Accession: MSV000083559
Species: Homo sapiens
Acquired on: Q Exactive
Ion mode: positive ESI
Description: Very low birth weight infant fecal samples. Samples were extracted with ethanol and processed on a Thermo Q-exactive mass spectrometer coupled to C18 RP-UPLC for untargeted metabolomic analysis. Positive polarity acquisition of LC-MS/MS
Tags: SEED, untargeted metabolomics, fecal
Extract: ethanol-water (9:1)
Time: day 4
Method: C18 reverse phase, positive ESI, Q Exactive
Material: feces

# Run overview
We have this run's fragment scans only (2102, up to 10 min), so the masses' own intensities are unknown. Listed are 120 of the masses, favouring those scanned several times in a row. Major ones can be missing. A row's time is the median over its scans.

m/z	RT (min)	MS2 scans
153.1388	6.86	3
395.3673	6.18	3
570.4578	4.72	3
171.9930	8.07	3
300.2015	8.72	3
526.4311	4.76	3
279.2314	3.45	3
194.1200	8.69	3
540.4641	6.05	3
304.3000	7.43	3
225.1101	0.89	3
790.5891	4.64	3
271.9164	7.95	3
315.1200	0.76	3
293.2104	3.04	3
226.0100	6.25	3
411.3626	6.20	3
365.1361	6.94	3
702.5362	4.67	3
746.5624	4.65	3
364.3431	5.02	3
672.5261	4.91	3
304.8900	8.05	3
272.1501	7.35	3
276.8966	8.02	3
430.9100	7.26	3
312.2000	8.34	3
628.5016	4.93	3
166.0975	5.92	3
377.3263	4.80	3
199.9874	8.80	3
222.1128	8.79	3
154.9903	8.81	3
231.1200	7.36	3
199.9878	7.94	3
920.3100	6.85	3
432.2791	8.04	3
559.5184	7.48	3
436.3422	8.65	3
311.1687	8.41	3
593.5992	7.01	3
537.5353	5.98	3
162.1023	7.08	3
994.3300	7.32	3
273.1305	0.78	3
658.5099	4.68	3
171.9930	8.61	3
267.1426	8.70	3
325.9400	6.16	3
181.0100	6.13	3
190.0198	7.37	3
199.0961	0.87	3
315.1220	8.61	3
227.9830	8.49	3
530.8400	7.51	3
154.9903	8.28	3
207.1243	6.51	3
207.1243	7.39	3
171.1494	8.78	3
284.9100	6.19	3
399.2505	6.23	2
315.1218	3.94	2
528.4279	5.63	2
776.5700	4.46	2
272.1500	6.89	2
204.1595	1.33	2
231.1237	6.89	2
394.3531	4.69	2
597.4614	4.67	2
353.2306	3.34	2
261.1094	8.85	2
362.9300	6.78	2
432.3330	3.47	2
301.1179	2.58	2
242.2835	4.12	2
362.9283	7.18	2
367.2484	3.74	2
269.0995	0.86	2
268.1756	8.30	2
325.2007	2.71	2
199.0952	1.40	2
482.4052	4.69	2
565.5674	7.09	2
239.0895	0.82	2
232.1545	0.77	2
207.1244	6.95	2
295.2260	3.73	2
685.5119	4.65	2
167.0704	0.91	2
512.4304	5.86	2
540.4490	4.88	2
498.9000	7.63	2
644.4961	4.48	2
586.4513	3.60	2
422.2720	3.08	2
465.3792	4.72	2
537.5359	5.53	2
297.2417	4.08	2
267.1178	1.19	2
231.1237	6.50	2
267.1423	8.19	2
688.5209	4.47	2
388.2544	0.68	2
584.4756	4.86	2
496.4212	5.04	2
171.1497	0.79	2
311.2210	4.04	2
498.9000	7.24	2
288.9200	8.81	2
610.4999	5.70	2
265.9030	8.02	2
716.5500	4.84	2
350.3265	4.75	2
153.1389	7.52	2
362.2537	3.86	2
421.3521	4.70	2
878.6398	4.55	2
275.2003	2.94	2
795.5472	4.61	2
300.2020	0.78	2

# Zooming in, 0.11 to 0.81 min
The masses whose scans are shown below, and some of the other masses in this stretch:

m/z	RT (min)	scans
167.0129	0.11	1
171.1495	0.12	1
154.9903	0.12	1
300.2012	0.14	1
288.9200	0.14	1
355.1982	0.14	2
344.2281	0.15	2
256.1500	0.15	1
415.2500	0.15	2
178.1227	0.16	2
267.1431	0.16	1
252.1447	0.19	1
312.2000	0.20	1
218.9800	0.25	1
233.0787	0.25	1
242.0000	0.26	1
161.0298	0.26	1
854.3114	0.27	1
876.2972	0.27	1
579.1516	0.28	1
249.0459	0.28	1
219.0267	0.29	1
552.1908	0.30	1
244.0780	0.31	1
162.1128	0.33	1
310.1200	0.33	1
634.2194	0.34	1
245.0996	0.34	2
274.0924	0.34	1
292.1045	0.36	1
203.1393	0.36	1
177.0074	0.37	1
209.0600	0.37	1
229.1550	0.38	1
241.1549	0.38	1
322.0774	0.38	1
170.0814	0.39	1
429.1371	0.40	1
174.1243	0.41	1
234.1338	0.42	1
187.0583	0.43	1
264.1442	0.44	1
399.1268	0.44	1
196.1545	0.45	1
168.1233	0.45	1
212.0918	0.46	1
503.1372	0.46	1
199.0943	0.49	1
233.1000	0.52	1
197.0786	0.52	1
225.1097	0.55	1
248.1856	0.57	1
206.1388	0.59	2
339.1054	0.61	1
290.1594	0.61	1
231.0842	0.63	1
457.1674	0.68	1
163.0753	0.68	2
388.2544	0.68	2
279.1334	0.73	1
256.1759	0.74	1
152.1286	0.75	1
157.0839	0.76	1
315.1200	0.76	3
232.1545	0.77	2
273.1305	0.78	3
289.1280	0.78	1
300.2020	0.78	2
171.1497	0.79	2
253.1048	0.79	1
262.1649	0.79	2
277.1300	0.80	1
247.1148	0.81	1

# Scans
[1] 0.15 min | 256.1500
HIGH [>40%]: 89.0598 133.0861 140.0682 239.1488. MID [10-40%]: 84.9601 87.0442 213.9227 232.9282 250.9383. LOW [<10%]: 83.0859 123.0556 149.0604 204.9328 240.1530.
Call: Fragments with one fitting formula: 89.0598 C4H9O2+, 83.0859 C6H11+.

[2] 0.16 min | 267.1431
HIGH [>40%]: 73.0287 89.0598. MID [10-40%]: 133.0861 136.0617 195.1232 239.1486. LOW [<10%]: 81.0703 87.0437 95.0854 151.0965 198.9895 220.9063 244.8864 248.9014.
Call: Likely formula C11H22O7 ([M+H]+, ion C11H23O7+). A better scan would help confirm this.
Possible structures for C11H22O7 [M+H]+ (probability):
O=COCCOCCOCCOCCOCCO (in silico) (0.18)
other (0.82)
Peak formulas, by exact mass:
73.0287 C3H5O2+
89.0598 C4H9O2+
133.0861 C6H13O3+
151.0965 C6H15O4+
195.1232 C8H19O5+ (loss of C3H4O2)
239.1486 C10H23O6+ (loss of CO)

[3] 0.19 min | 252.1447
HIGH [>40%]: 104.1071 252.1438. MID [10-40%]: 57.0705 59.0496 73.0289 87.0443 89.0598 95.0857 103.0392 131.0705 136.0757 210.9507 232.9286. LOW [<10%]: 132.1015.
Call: Best ion formula, uncertain: C10H22NO6+.
Possible structures for C10H22NO6 [M]+ (probability):
C[N+](C)(C)CCOC(=O)C(O)C(O)C(O)CO (in silico) (0.16)
other (0.84)
Peak formulas, by exact mass:
57.0705 C4H9+
59.0496 C3H7O+
73.0289 C3H5O2+
87.0443 C4H7O2+
89.0598 C4H9O2+
95.0857 C7H11+
103.0392 C4H7O3+
104.1071 C5H14NO+
131.0705 C6H11O3+
132.1015 C6H14NO2+
136.0757 C8H10NO+
252.1438 C10H22NO6+ precursor

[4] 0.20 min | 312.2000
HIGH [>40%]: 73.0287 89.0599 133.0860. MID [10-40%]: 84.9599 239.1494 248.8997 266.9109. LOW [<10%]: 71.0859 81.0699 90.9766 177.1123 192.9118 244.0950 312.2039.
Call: Best ion formula, uncertain: C13H30NO7+. A better scan would help confirm this.
Possible structures for C13H26O7 [M+NH4]+ (probability):
O=CCCOCCOCCOCCOCCOCCO (in silico) (0.11)
OCCOCCOCCOCCOCCOCC1CO1 (0.04)
other (0.85)
Peak formulas, by exact mass:
71.0859 C5H11+
73.0287 C3H5O2+
81.0699 C6H9+
89.0599 C4H9O2+
133.0860 C6H13O3+
177.1123 C8H17O4+
239.1494 C10H23O6+ (loss of C3H7NO)
312.2039 C13H30NO7+ precursor

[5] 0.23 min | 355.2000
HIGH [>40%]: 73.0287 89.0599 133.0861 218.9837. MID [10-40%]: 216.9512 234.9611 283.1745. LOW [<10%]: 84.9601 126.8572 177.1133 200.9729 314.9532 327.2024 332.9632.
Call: Fragments with one fitting formula: 89.0599 C4H9O2+, 73.0287 C3H5O2+.

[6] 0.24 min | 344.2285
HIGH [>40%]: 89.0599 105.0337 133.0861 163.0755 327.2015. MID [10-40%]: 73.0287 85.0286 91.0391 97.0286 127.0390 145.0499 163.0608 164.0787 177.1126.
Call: [M+NH4]+ of C14H30O8, probably heptaethylene glycol, OCCOCCOCCOCCOCCOCCOCCO. Likely class: Organooxygen compounds.
Possible structures for C14H30O8 [M+NH4]+ (probability):
heptaethylene glycol, OCCOCCOCCOCCOCCOCCOCCO (0.85)
other (0.15)
Peak formulas, by exact mass:
73.0287 C3H5O2+
85.0286 C4H5O2+
89.0599 C4H9O2+
91.0391 C3H7O3+
97.0286 C5H5O2+
105.0337 C7H5O+
127.0390 C6H7O3+
133.0861 C6H13O3+
145.0499 C6H9O4+
163.0608 C6H11O5+
163.0755 C10H11O2+
177.1126 C8H17O4+
327.2015 C14H31O8+ (loss of NH3)

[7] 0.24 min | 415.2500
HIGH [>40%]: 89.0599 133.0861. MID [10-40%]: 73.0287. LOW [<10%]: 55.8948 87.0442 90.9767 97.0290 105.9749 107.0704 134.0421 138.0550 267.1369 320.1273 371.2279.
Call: Fragments with one fitting formula: 89.0599 C4H9O2+, 87.0442 C4H7O2+, 73.0287 C3H5O2+.

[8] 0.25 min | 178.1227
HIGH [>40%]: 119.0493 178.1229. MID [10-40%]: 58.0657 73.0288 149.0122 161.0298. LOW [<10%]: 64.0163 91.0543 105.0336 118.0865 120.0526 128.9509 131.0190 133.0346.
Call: Tentatively trimethyl(phenacyl)azanium, C[N+](C)(C)CC(=O)c1ccccc1 or a related isomer (C11H16NO, [M]+).
Possible structures for C11H16NO [M]+ (probability):
trimethyl(phenacyl)azanium, C[N+](C)(C)CC(=O)c1ccccc1 (0.50)
other (0.50)
Peak formulas, by exact mass:
58.0657 C3H8N+
91.0543 C7H7+ (loss of C4H9NO)
105.0336 C7H5O+ (loss of C4H11N)
119.0493 C8H7O+ (loss of C3H9N)
178.1229 C11H16NO+ precursor

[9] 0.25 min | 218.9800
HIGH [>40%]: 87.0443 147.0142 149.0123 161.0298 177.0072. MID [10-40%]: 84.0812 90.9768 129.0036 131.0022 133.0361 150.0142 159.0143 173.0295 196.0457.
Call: Likely inorganic or metal-containing ion. A better scan would help confirm this.

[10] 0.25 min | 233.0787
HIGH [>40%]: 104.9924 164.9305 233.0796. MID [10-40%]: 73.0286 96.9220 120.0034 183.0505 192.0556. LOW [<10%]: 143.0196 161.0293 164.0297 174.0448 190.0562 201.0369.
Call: Ion formula C11H14NaO4+; adduct and structure open. This ion alone may not settle the call. Some main peaks are unassigned, so the spectrum may be mixed.

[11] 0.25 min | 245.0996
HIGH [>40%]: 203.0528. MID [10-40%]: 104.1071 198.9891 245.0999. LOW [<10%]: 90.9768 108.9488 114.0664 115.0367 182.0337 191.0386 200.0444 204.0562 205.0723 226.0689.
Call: Likely formula C9H18O6 ([M+Na]+, ion C9H18NaO6+). A better scan would help confirm this.
Peak formulas, by exact mass:
115.0367 C3H8NaO3+
203.0528 C6H12NaO6+ (loss of C3H6)
245.0999 C9H18NaO6+ precursor

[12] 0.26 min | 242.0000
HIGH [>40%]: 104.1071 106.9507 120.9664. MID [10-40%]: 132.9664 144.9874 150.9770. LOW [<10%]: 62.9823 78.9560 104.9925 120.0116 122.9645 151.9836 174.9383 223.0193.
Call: Likely inorganic or metal-containing ion. A better scan would help confirm this.

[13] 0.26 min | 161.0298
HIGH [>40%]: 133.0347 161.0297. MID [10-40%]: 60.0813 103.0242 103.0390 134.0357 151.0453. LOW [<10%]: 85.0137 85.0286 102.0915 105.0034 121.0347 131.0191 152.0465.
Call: Reads as magnesium adduct ion (MgC4H9O5+).

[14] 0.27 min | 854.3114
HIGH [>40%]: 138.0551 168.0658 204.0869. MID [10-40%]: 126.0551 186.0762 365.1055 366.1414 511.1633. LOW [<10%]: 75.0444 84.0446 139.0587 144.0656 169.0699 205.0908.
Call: Likely formula C32H55NO25 ([M+H]+, ion C32H56NO25+). Likely class: Organooxygen compounds.
Possible structures for C32H55NO25 [M+H]+ (probability):
CC(=O)NC1C(OC2C(O)C(CO)OC(OC3C(CO)OC(O)C(O)C3O)C2O)OC(CO)C(OC2OC(C)C(O)C(O)C2O)C1OC1OC(CO)C(O)C(O)C1O (0.05)
Glycan LNFP III, CC(=O)NC1C(OC2C(O)C(CO)OC(OC3C(CO)OC(O)C(O)C3O)C2O)OC(CO)C(OC2OC(CO)C(O)C(O)C2O)C1OC1OC(C)C(O)C(O)C1O (0.05)
CC(=O)NC1C(OC2C(CO)OC(OC3C(CO)OC(O)C(O)C3O)C(O)C2O)OC(CO)C(OC2OC(CO)C(O)C(O)C2O)C1OC1OC(C)C(O)C(O)C1O (0.04)
Lacto-N-fucopentaose-2, CC(=O)NC1C(OC2C(O)C(CO)OC(OC(C(O)CO)C(O)C(O)C=O)C2O)OC(CO)C(OC2OC(C)C(O)C(O)C2O)C1OC1OC(CO)C(O)C(O)C1O (0.04)
other (0.82)
Peak formulas, by exact mass:
75.0444 C3H7O2+
126.0551 C6H8NO2+
138.0551 C7H8NO2+
144.0656 C6H10NO3+
168.0658 C8H10NO3+
186.0762 C8H12NO4+
204.0869 C8H14NO5+
365.1055 C24H15NO3+•
366.1414 C14H24NO10+
511.1633 C20H31O15+

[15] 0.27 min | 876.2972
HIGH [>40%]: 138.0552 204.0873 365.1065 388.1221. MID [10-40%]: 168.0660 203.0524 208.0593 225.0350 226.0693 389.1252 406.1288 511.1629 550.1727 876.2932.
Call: Elutes with scan 14, and the two masses fit one molecule, C32H55NO25, as [M+H]+ there and [M+Na]+ here. The ion is then C32H55NNaO25+.
Possible structures for C32H55NO25 [M+Na]+ (probability):
Lacto-N-fucopentaose V, CC(=O)NC1C(OC2C(O)C(CO)OC(OC(C(O)CO)C(OC3OC(C)C(O)C(O)C3O)C(O)C=O)C2O)OC(CO)C(O)C1OC1OC(CO)C(O)C(O)C1O (0.07)
CC(=O)NC1C(OC2C(O)C(CO)OC(OC3C(CO)OC(OC4OC(C)C(O)C(O)C4O)C(O)C3O)C2O)OC(CO)C(O)C1OC1OC(CO)C(O)C(O)C1O (0.04)
CC(=O)NC1C(OC2C(O)C(CO)OC(OC3C(CO)OC(O)C(O)C3OC3OC(C)C(O)C(O)C3O)C2O)OC(CO)C(O)C1OC1OC(CO)C(O)C(O)C1O (0.04)
Lacto-N-fucopentaose-2, CC(=O)NC1C(OC2C(O)C(CO)OC(OC(C(O)CO)C(O)C(O)C=O)C2O)OC(CO)C(OC2OC(C)C(O)C(O)C2O)C1OC1OC(CO)C(O)C(O)C1O (0.04)
other (0.81)
Peak formulas, by exact mass:
138.0552 C7H8NO2+
168.0660 C8H10NO3+
203.0524 C6H12NaO6+
204.0873 C8H14NO5+
226.0693 C8H13NNaO5+
550.1727 C20H33NNaO15+
876.2932 C32H55NNaO25+ precursor

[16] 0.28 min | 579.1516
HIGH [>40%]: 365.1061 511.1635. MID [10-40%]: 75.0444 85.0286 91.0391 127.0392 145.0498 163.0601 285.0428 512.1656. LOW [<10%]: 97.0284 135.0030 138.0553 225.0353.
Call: Fragments with one fitting formula: 91.0391 C3H7O3+, 85.0286 C4H5O2+, 75.0444 C3H7O2+.

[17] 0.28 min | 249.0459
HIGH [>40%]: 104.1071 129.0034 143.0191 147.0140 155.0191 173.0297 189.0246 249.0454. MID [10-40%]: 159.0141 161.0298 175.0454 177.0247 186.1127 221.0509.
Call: Precursor loses CO to 221.0509, C2H4O2 to 189.0246, C2H2O3 to 175.0454.

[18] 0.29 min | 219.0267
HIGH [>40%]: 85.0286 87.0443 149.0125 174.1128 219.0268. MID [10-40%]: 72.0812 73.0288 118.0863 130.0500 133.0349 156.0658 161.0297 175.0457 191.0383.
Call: Fragments with one fitting formula: 130.0500 C5H8NO3+, 85.0286 C4H5O2+, 73.0288 C3H5O2+.

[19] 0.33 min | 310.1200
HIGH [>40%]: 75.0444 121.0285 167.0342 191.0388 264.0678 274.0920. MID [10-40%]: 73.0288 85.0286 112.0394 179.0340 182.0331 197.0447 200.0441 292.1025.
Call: Fragments with one fitting formula: 112.0394 C5H6NO2+, 85.0286 C4H5O2+, 75.0444 C3H7O2+, 73.0288 C3H5O2+.

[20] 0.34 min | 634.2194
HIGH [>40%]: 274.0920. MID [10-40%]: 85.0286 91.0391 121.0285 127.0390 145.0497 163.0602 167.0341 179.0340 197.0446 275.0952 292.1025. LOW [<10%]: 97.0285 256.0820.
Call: Likely formula C23H39NO19 ([M+H]+, ion C23H40NO19+).
Peak formulas, by exact mass:
85.0286 C4H5O2+
91.0391 C3H7O3+
97.0285 C5H5O2+
121.0285 C7H5O2+
127.0390 C6H7O3+
145.0497 C6H9O4+
163.0602 C6H11O5+
167.0341 C8H7O4+
179.0340 C9H7O4+
197.0446 C9H9O5+
256.0820 C11H14NO6+
274.0920 C11H16NO7+
292.1025 C11H18NO8+

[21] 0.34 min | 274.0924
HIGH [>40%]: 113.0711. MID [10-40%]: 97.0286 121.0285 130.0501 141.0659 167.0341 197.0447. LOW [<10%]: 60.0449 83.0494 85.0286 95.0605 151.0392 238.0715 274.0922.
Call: Ion formula C11H16NO7+; adduct and structure open. A better scan would help confirm this. Some main peaks are unassigned, so the spectrum may be mixed.

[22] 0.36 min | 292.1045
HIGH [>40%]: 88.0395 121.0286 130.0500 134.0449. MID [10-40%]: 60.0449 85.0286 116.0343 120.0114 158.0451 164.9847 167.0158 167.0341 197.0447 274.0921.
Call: Best ion formula, uncertain: C11H18NO8+.
Possible structures (probability):
5-N-Acetyl-2-deoxy-2,3-didehydro-neuraminic acid, CC(=O)NC1C(O)C=C(C(=O)O)OC1C(O)C(O)CO as [M+H]+ (0.25)
N-acetylneuraminate, CC(=O)NC1C(O)CC(O)(C(=O)O)OC1C(O)C(O)CO as [M+H-H2O]+ (0.13)
other (0.62)
Peak formulas, by exact mass:
60.0449 C2H6NO+
85.0286 C4H5O2+
88.0395 C3H6NO2+
116.0343 C4H6NO3+
121.0286 C7H5O2+
130.0500 C5H8NO3+
134.0449 C4H8NO4+
158.0451 C6H8NO4+
167.0341 C8H7O4+
197.0447 C9H9O5+
274.0921 C11H16NO7+ (loss of H2O)

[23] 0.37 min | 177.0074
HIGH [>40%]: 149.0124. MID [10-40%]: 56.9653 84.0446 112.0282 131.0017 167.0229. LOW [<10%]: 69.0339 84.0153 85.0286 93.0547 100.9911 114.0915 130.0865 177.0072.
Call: Likely metal adduct ion.

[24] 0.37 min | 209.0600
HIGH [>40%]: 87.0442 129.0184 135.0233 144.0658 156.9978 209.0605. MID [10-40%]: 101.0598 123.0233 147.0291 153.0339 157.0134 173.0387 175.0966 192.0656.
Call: Reads as calcium adduct ion (CaC8H13N2O2+).

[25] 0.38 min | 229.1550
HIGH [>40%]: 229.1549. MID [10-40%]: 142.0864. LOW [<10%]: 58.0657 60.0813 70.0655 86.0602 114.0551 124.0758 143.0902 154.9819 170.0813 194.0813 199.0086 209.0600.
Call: [M]+ of C11H21N2O3; best candidate, uncertain: Tmap, CC(C(=O)N1CCCC1C(=O)[O-])[N+](C)(C)C. Likely class: Carboxylic acids and derivatives.
Possible structures for C11H20N2O3 [M]+ (probability):
Tmap, CC(C(=O)N1CCCC1C(=O)[O-])[N+](C)(C)C (0.69)
other (0.31)
Peak formulas, by exact mass:
58.0657 C3H8N+
60.0813 C3H10N+
70.0655 C4H8N+
86.0602 C4H8NO+
114.0551 C5H8NO2+
124.0758 C7H10NO+
142.0864 C7H12NO2+ (loss of C4H9NO)
170.0813 C8H12NO3+ (loss of C3H9N)
229.1549 C11H21N2O3+ precursor

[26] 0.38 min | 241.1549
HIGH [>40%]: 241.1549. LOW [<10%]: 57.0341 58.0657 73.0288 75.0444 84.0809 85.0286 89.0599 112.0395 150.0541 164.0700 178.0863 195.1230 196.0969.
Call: Best ion formula, uncertain: C12H21N2O3+.
Peak formulas, by exact mass:
57.0341 C3H5O+
58.0657 C3H8N+
73.0288 C3H5O2+
75.0444 C3H7O2+
84.0809 C5H10N+
85.0286 C4H5O2+
112.0395 C5H6NO2+
164.0700 C9H10NO2+
178.0863 C10H12NO2+
196.0969 C10H14NO3+ (loss of C2H7N)
241.1549 C12H21N2O3+ precursor

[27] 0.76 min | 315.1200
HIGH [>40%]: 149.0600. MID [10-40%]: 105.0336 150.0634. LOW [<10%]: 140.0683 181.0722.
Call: Tentative formulas, best first: C13H19N2O7+, score 0.17.

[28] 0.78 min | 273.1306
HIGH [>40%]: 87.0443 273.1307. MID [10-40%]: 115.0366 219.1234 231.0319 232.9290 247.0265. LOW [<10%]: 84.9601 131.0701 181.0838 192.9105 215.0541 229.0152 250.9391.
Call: Ion formula C11H22NaO6+; adduct and structure open. A better scan would help confirm this.
Peak formulas, by exact mass:
87.0443 C4H7O2+
115.0366 C3H8NaO3+
131.0701 C6H11O3+
181.0838 C8H14NaO3+ (loss of C3H8O3)
215.0541 C7H12NaO6+ (loss of C4H10)
219.1234 C10H19O5+ (loss of CH3NaO)
273.1307 C11H22NaO6+ precursor

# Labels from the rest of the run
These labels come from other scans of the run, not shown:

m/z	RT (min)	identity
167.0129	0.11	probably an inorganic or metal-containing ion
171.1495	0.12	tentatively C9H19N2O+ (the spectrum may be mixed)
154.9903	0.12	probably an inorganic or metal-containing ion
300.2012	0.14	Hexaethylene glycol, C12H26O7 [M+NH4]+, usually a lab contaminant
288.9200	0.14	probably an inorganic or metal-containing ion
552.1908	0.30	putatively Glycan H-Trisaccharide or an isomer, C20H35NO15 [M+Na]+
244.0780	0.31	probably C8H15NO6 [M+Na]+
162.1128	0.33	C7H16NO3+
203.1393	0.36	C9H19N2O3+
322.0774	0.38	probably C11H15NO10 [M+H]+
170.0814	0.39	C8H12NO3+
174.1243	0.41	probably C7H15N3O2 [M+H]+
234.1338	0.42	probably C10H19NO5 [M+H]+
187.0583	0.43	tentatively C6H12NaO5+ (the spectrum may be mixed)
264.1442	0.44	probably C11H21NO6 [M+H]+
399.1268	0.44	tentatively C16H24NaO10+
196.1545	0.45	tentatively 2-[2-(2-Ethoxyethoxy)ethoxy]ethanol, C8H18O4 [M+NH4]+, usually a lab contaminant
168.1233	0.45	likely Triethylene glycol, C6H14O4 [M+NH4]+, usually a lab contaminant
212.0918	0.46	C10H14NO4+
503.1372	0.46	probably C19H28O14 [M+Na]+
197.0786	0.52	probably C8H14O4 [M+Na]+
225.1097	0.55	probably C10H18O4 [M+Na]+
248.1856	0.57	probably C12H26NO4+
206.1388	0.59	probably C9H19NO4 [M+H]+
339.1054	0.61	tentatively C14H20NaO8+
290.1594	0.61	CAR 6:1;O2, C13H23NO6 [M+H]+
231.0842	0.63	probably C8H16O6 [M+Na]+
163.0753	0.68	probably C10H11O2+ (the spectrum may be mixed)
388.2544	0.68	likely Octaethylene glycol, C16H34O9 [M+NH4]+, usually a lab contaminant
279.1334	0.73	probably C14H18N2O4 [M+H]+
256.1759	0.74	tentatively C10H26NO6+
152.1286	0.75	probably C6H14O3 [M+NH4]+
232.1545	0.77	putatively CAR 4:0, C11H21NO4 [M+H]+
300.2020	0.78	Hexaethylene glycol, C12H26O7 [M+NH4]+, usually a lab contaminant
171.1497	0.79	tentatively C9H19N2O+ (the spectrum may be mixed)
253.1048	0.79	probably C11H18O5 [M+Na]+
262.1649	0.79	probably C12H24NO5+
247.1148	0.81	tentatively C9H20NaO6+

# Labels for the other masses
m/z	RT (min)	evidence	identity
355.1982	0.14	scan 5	unassigned
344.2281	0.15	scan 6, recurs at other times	likely heptaethylene glycol, C14H30O8 [M+NH4]+, usually a lab contaminant (perhaps background, or a peak's tail)
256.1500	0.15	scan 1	unassigned
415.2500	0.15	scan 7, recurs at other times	unassigned (perhaps background, or a peak's tail)
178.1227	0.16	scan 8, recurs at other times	tentatively trimethyl(phenacyl)azanium or an isomer, C11H16NO [M]+ (perhaps background, or a peak's tail)
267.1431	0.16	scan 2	probably C11H22O7 [M+H]+
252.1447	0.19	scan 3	tentatively C10H22NO6+
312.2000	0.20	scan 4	tentatively C13H30NO7+
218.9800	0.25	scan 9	probably an inorganic or metal-containing ion
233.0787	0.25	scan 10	probably C11H14NaO4+ (the spectrum may be mixed)
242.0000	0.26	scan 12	probably an inorganic or metal-containing ion
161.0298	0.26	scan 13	probably a magnesium adduct ion
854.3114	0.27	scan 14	probably C32H55NO25 [M+H]+
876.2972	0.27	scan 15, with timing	probably [M+Na]+ of the molecule that gives 854.3114 (C32H55NO25)
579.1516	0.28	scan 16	unassigned
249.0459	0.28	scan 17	unassigned
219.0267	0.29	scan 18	unassigned
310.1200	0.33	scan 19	unassigned
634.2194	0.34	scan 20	probably C23H39NO19 [M+H]+
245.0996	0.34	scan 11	probably C9H18O6 [M+Na]+
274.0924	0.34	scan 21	probably C11H16NO7+ (the spectrum may be mixed)
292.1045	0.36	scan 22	tentatively C11H18NO8+
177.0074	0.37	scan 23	probably a metal adduct ion
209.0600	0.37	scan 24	probably a calcium adduct ion
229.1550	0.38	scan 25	tentatively Tmap, C11H21N2O3 [M]+
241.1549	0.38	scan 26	tentatively C12H21N2O3+
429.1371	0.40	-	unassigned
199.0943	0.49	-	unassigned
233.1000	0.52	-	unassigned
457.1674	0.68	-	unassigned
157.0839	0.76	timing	probably [M+Na]+ of the molecule that gives 152.1286 (C6H14O3)
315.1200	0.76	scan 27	unassigned
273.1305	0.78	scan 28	probably C11H22NaO6+
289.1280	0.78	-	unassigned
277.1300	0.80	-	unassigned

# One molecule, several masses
- At 0.27 min, 2 masses probably come from one molecule, C32H55NO25: 854.3114 [M+H]+ and 876.2972 [M+Na]+.
- At 0.75 min, 2 masses probably come from one molecule, C6H14O3: 152.1286 [M+NH4]+ and 157.0839 [M+Na]+.